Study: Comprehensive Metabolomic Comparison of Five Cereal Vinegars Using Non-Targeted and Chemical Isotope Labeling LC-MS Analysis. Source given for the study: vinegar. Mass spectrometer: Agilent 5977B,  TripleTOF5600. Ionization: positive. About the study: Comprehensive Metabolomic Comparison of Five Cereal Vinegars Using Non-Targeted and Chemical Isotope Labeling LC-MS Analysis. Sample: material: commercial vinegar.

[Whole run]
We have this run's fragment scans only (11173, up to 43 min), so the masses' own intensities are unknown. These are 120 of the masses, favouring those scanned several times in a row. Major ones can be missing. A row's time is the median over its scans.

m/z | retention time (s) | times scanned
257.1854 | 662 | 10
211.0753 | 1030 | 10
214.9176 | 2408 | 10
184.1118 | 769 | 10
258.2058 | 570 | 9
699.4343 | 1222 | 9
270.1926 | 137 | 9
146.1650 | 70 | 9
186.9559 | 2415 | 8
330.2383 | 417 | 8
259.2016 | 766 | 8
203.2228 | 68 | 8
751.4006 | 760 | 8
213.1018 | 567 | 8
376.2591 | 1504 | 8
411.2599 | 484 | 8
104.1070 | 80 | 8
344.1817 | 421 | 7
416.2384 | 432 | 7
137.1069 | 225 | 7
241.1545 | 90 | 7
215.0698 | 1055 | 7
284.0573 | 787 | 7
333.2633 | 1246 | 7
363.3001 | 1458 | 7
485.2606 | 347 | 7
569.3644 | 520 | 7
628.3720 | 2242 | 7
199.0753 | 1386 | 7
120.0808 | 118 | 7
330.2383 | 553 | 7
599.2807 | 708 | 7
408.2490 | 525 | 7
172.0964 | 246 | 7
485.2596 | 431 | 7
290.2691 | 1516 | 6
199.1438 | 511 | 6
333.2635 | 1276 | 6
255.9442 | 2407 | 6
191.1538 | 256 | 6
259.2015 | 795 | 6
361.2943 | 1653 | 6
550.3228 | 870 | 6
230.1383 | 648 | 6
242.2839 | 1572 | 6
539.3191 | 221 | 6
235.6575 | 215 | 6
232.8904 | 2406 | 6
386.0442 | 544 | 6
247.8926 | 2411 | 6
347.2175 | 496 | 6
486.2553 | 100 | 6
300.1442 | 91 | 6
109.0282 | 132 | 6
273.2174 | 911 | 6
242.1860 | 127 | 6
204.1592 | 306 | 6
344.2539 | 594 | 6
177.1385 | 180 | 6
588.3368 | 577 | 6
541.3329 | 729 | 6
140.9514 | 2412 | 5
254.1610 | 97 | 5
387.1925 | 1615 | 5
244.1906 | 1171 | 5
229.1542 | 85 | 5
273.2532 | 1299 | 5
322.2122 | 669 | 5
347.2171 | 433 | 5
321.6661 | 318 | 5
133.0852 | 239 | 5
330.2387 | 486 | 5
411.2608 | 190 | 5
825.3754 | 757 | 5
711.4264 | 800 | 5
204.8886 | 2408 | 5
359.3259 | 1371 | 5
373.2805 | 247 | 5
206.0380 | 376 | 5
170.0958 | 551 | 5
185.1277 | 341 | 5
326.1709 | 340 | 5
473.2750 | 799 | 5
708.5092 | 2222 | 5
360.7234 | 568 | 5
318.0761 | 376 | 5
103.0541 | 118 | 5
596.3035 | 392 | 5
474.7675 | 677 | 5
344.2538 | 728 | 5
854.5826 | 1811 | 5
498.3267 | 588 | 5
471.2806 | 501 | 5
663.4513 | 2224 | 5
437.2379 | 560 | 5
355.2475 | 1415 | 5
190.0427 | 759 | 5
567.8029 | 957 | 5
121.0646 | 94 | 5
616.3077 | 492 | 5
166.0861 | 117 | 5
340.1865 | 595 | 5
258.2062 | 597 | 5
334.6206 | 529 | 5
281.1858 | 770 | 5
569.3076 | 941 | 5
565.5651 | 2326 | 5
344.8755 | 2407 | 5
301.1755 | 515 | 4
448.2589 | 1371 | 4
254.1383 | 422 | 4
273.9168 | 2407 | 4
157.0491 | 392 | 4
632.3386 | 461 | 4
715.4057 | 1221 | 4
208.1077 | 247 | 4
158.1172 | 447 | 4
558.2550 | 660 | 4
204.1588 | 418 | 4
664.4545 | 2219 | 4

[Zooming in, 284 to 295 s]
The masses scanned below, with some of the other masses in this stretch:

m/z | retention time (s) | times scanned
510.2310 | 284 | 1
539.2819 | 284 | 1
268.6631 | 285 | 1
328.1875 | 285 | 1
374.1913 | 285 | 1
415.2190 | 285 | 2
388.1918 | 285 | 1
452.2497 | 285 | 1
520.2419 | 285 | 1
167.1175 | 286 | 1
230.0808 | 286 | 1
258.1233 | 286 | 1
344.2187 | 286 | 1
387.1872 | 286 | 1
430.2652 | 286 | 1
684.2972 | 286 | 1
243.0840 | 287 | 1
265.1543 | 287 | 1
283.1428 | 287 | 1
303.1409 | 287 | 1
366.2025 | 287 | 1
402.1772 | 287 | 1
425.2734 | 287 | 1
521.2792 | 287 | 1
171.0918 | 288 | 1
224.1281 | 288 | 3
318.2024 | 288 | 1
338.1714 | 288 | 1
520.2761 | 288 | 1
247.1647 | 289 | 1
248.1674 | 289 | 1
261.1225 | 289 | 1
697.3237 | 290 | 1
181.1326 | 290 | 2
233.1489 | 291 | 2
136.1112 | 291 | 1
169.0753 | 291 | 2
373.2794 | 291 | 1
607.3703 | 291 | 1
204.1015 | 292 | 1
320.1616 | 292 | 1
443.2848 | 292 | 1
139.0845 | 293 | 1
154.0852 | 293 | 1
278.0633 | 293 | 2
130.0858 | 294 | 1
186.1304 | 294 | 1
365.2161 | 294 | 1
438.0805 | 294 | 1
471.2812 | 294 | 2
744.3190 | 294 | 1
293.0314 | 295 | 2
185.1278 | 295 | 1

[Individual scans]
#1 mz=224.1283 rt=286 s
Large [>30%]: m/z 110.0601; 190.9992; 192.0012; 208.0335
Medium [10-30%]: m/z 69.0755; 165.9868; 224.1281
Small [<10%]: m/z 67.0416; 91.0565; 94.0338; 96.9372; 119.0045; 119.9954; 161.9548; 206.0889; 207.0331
Tentative composition C12H18NO3+. Some main peaks are unassigned, so the spectrum may be mixed.

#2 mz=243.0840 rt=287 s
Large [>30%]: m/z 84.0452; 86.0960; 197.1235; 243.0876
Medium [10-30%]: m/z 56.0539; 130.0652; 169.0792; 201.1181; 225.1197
No formula scored well. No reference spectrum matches.

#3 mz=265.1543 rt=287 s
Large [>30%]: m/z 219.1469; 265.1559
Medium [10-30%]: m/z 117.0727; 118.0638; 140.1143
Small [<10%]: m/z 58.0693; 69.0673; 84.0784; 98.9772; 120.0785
Tentative composition C14H21N2O3+. This ion alone may not settle the call.

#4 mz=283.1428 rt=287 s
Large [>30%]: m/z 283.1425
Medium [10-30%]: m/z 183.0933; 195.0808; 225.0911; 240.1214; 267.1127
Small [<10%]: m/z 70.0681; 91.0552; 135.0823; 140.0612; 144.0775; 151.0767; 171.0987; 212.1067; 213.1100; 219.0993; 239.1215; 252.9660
Candidate ion formulas, none certain: C17H19N2O2+ 0.58. The first would be C17H18N2O2 as [M+H]+. Under C17H19N2O2+: fragment formulas: 267.1127 C16H15N2O2+, 225.0911 C15H13O2+, 212.1067 C14H14NO+, 195.0808 C14H11O+, 183.0933 C12H11N2+, 151.0767 C9H11O2+, 91.0552 C7H7+. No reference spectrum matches.

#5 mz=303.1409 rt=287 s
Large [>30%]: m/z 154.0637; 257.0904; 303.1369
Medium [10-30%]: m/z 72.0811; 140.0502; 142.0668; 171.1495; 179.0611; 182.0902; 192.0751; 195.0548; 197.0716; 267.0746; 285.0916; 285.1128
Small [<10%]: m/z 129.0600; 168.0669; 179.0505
Small ions: 72.0811 C4H10N+. No formula scored well. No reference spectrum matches.

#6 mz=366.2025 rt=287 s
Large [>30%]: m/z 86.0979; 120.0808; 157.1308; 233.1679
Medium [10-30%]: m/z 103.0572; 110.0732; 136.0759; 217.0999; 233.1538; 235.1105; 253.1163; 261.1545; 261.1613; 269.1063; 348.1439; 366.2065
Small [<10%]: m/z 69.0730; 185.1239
Small ions: 120.0808 C8H10N+. No formula scored well. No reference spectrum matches.

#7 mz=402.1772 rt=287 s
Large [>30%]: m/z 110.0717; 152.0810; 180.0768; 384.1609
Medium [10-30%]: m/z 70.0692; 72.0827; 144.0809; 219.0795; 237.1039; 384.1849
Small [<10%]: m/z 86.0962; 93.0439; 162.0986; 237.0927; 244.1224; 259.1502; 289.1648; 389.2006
Tentative composition C19H24N5O5+. Estimated probability 0.57.
Chance of each structure for C19H23N5O5 [M+H]+:
- CC(=O)NC(Cc1cnc[nH]1)C(=O)NCC(=O)NC(Cc1ccccc1)C(=O)O (in silico) (0.11)
- not listed (0.89)
Peaks:
- 289.1648: C15H21N4O2+ (loss of C4H3NO3)
- 237.1039: C15H13N2O+ (loss of C4H11N3O4)
- 237.0927: C16H13O2+ (loss of C3H11N5O3)
- 180.0768: C8H10N3O2+
- 152.0810: C7H10N3O+
- 144.0809: C10H10N+
- 110.0717: C5H8N3+
- 93.0439: C5H5N2+
- 86.0962: C5H12N+

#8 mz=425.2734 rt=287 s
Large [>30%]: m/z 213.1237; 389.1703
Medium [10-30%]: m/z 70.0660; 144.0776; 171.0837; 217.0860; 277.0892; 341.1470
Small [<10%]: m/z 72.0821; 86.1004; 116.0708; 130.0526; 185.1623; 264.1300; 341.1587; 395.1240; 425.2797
Likely formula C21H36N4O5 ([M+H]+, ion C21H37N4O5+). Estimated probability 0.77.
Chance of each structure for C21H36N4O5 [M+H]+:
- CC(C)CC(N)C(=O)NC(C(=O)N1CCCC1C(=O)N1CCCC1C(=O)O)C(C)C (0.17)
- CC(C)C(N)C(=O)N(C)C(C(=O)N1CCCC1C(=O)N1CCCC1C(=O)O)C(C)C (0.05)
- CC(C)CC(NC(=O)C(N)C(C)C)C(=O)N1CCCC1C(=O)N1CCCC1C(=O)O (in silico) (0.05)
- CCC(C)C(NC(=O)C(N)C(C)C)C(=O)N1CCCC1C(=O)N1CCCC1C(=O)O (in silico) (0.04)
- CCC(C)C(N)C(=O)NC(C(=O)N1CCCC1C(=O)N1CCCC1C(=O)O)C(C)C (in silico) (0.03)
- not listed (0.66)
Peaks:
- 425.2797: C21H37N4O5+ precursor
- 217.0860: C13H13O3+
- 213.1237: C10H17N2O3+
- 144.0776: C5H10N3O2+
- 116.0708: C5H10NO2+
- 72.0821: C4H10N+
- 70.0660: C4H8N+

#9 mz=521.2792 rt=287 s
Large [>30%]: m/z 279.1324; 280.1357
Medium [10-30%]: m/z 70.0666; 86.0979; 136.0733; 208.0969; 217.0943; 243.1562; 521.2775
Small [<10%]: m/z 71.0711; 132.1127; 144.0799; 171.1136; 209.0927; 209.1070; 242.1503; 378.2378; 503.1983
Likely formula C25H37N5O7 ([M+H]+, ion C25H38N5O7+). The selected precursor is its M+1 isotope peak. Estimated probability 0.88.

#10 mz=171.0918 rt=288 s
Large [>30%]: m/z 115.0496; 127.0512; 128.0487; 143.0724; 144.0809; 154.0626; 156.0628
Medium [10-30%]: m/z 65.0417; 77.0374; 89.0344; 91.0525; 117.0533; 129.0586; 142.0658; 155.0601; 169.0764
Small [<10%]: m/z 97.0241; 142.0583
Likely formula C11H10N2 ([M+H]+, ion C11H11N2+).

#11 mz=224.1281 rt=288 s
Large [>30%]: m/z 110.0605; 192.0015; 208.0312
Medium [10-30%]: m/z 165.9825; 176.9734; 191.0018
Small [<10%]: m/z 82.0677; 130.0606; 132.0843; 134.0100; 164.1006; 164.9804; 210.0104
Tentative composition C12H18NO3+. Some main peaks are unassigned, so the spectrum may be mixed.

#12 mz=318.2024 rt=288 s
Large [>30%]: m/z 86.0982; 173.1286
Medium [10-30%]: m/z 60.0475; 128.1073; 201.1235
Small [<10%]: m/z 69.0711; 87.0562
Likely formula C14H27N3O5 ([M+H]+, ion C14H28N3O5+). Estimated probability 0.99. Likely class: Carboxylic acids and derivatives.
Chance of each structure for C14H27N3O5 [M+H]+:
- Ser-Ile-Val, CCC(C)C(NC(=O)C(N)CO)C(=O)NC(C(=O)O)C(C)C (0.35)
- Ser-Leu-Val, CC(C)CC(NC(=O)C(N)CO)C(=O)NC(C(=O)O)C(C)C (0.11)
- not listed (0.54)
Peaks:
- 201.1235: C9H17N2O3+ (loss of C5H11NO2)
- 173.1286: C8H17N2O2+ (loss of C6H11NO3)
- 128.1073: C7H14NO+ (loss of C7H14N2O4)
- 87.0562: C3H7N2O+
- 69.0711: C5H9+

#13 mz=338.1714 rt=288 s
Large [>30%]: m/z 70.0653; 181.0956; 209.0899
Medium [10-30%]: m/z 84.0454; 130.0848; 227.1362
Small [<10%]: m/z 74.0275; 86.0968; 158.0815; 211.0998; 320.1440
Small ions: 86.0968 C5H12N+, 84.0454 C4H6NO+, 70.0653 C4H8N+. Candidate ion formulas, none certain: C14H29NO6P+ 0.36. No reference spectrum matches.

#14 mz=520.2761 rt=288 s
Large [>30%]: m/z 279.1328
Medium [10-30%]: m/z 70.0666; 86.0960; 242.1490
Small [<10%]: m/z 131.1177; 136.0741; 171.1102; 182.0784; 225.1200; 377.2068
Likely formula C25H37N5O7 ([M+H]+, ion C25H38N5O7+). Estimated probability 0.98.
Chance of each structure for C25H37N5O7 [M+H]+:
- CC(C)CC(N)C(=O)NC(CCC(N)=O)C(=O)N1CCCC1C(=O)NC(Cc1ccc(O)cc1)C(=O)O (in silico) (0.06)
- CCC(C)C(N)C(=O)NC(CCC(N)=O)C(=O)N1CCCC1C(=O)NC(Cc1ccc(O)cc1)C(=O)O (in silico) (0.04)
- not listed (0.90)
Peaks:
- 377.2068: C20H29N2O5+ (loss of C5H9N3O2)
- 242.1490: C11H20N3O3+
- 225.1200: C6H17N4O5+
- 182.0784: C4H12N3O5+
- 131.1177: C6H15N2O+
- 86.0960: C5H12N+

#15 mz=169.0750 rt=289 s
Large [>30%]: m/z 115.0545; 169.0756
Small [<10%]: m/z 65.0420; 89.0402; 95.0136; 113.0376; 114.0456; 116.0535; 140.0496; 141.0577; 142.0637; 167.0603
Likely 5-Carboline, c1ccc2c(c1)[nH]c1ccncc12 or a close isomer (C11H8N2, [M+H]+). Estimated probability 0.74.
Peaks:
- 169.0756: C11H9N2+ precursor
- 141.0577: C10H7N+•
- 140.0496: C10H6N+ (loss of CH3N)
- 115.0545: C9H7+ (loss of C2H2N2)
- 113.0376: C9H5+ (loss of C2H4N2)

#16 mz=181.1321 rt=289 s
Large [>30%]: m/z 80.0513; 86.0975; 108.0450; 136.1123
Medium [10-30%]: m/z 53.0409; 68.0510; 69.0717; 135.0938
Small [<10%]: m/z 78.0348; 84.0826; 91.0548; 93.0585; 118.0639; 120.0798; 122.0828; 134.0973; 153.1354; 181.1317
Mass differences fit CH3NO to 136.1123. Small ions: 136.1123 C9H14N+, 91.0548 C7H7+, 86.0975 C5H12N+. No formula scored well. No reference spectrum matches.

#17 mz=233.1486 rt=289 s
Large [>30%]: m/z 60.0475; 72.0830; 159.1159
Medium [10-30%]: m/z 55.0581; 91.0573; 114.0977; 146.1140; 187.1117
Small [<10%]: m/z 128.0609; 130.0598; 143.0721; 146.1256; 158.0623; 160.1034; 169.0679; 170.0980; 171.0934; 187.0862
Likely formula C10H20N2O4 ([M+H]+, ion C10H21N2O4+). Some main peaks are unassigned, so the spectrum may be mixed.

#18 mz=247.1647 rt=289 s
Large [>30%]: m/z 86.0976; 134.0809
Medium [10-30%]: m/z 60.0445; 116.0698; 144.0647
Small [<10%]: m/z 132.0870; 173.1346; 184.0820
Likely formula C11H22N2O4 ([M+H]+, ion C11H23N2O4+). Estimated probability 0.96. Likely class: Carboxylic acids and derivatives.
Chance of each structure for C11H22N2O4 [M+H]+:
- CCC(C)C(N)C(=O)NC(C(=O)OC)C(C)O (in silico) (0.10)
- not listed (0.90)
Peaks:
- 144.0647: C6H10NO3+ (loss of C5H13NO)
- 134.0809: C5H12NO3+ (loss of C6H11NO)
- 116.0698: C5H10NO2+ (loss of C6H13NO2)
- 86.0976: C5H12N+ (loss of C6H11NO4)
- 60.0445: C2H6NO+ (loss of C9H17NO3)

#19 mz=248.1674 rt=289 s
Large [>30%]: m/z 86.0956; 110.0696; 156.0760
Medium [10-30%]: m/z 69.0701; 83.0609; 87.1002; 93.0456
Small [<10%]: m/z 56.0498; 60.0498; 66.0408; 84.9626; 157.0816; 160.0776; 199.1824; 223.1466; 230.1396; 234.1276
The ion is C11H23N2O4+. The selected precursor is its M+1 isotope peak.

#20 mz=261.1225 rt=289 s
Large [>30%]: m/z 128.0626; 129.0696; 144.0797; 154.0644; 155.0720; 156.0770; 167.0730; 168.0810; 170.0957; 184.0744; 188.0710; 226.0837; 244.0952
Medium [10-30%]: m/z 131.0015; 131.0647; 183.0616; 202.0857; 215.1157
Small ions: 129.0696 C10H9+. No formula scored well. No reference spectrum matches.

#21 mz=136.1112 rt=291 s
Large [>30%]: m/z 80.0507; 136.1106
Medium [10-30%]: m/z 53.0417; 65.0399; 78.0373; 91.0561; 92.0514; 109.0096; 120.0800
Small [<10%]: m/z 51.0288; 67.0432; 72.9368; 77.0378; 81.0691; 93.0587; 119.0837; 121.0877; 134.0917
Candidate ion formulas, none certain: C9H14N+ 0.46. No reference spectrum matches.

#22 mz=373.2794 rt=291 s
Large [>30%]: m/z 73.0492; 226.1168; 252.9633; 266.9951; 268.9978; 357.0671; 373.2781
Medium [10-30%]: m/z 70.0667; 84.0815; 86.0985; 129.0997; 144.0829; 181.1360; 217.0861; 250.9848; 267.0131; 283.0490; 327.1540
Small ions: 84.0815 C5H10N+. No formula scored well. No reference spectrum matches.

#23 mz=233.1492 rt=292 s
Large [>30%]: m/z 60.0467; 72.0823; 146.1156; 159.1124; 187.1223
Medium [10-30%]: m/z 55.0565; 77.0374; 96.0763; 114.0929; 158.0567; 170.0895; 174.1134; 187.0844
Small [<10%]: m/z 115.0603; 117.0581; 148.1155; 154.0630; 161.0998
The ion is C10H21N2O4+. A better scan would help confirm this. Some main peaks are unassigned, so the spectrum may be mixed.

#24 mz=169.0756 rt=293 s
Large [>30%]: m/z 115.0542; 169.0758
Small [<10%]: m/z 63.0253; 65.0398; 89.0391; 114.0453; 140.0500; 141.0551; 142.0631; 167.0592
Likely 5-Carboline, c1ccc2c(c1)[nH]c1ccncc12 or a close isomer (C11H8N2, [M+H]+). Estimated probability 0.74. Likely class: Indoles and derivatives.
Peaks:
- 169.0758: C11H9N2+ precursor
- 140.0500: C10H6N+ (loss of CH3N)
- 115.0542: C9H7+ (loss of C2H2N2)
- 89.0391: C7H5+ (loss of C4H4N2)
- 65.0398: C5H5+ (loss of C6H4N2)

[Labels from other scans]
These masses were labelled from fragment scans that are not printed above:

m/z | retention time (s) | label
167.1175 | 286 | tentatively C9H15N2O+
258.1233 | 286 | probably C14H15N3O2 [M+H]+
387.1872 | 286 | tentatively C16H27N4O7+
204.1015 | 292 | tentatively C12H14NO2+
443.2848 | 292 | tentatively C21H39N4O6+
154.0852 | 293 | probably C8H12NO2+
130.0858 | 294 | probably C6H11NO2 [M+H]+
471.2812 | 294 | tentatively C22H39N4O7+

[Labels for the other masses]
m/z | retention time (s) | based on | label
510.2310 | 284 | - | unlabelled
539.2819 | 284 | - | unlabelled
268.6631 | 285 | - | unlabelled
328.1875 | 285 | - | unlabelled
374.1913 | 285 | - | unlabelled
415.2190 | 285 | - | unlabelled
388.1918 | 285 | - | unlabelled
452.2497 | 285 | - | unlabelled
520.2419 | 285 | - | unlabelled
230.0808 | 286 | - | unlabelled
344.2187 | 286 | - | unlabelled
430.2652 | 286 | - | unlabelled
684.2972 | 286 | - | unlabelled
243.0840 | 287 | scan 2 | unlabelled
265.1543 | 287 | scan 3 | tentatively C14H21N2O3+
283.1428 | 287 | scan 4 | unlabelled
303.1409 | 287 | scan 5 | unlabelled
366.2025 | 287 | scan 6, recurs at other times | unlabelled (perhaps background, or a peak's tail)
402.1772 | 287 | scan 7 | tentatively C19H24N5O5+
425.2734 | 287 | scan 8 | probably C21H36N4O5 [M+H]+
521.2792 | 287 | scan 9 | perhaps an isotope peak of C25H38N5O7+
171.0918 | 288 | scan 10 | probably C11H10N2 [M+H]+
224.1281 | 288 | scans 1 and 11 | tentatively C12H18NO3+ (the spectrum may be mixed)
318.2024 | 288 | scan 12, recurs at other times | probably C14H27N3O5 [M+H]+ (perhaps background, or a peak's tail)
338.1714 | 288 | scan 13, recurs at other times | unlabelled (perhaps background, or a peak's tail)
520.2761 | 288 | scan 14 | probably C25H37N5O7 [M+H]+
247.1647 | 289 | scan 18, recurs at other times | probably C11H22N2O4 [M+H]+ (perhaps background, or a peak's tail)
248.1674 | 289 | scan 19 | perhaps an isotope peak of C11H23N2O4+
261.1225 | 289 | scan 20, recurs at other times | unlabelled (perhaps background, or a peak's tail)
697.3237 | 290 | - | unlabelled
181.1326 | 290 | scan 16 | unlabelled
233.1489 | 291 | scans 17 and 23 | probably C10H20N2O4 [M+H]+ (the spectrum may be mixed)
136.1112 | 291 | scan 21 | unlabelled
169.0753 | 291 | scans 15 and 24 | likely 5-Carboline or an isomer, C11H8N2 [M+H]+
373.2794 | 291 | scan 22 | unlabelled
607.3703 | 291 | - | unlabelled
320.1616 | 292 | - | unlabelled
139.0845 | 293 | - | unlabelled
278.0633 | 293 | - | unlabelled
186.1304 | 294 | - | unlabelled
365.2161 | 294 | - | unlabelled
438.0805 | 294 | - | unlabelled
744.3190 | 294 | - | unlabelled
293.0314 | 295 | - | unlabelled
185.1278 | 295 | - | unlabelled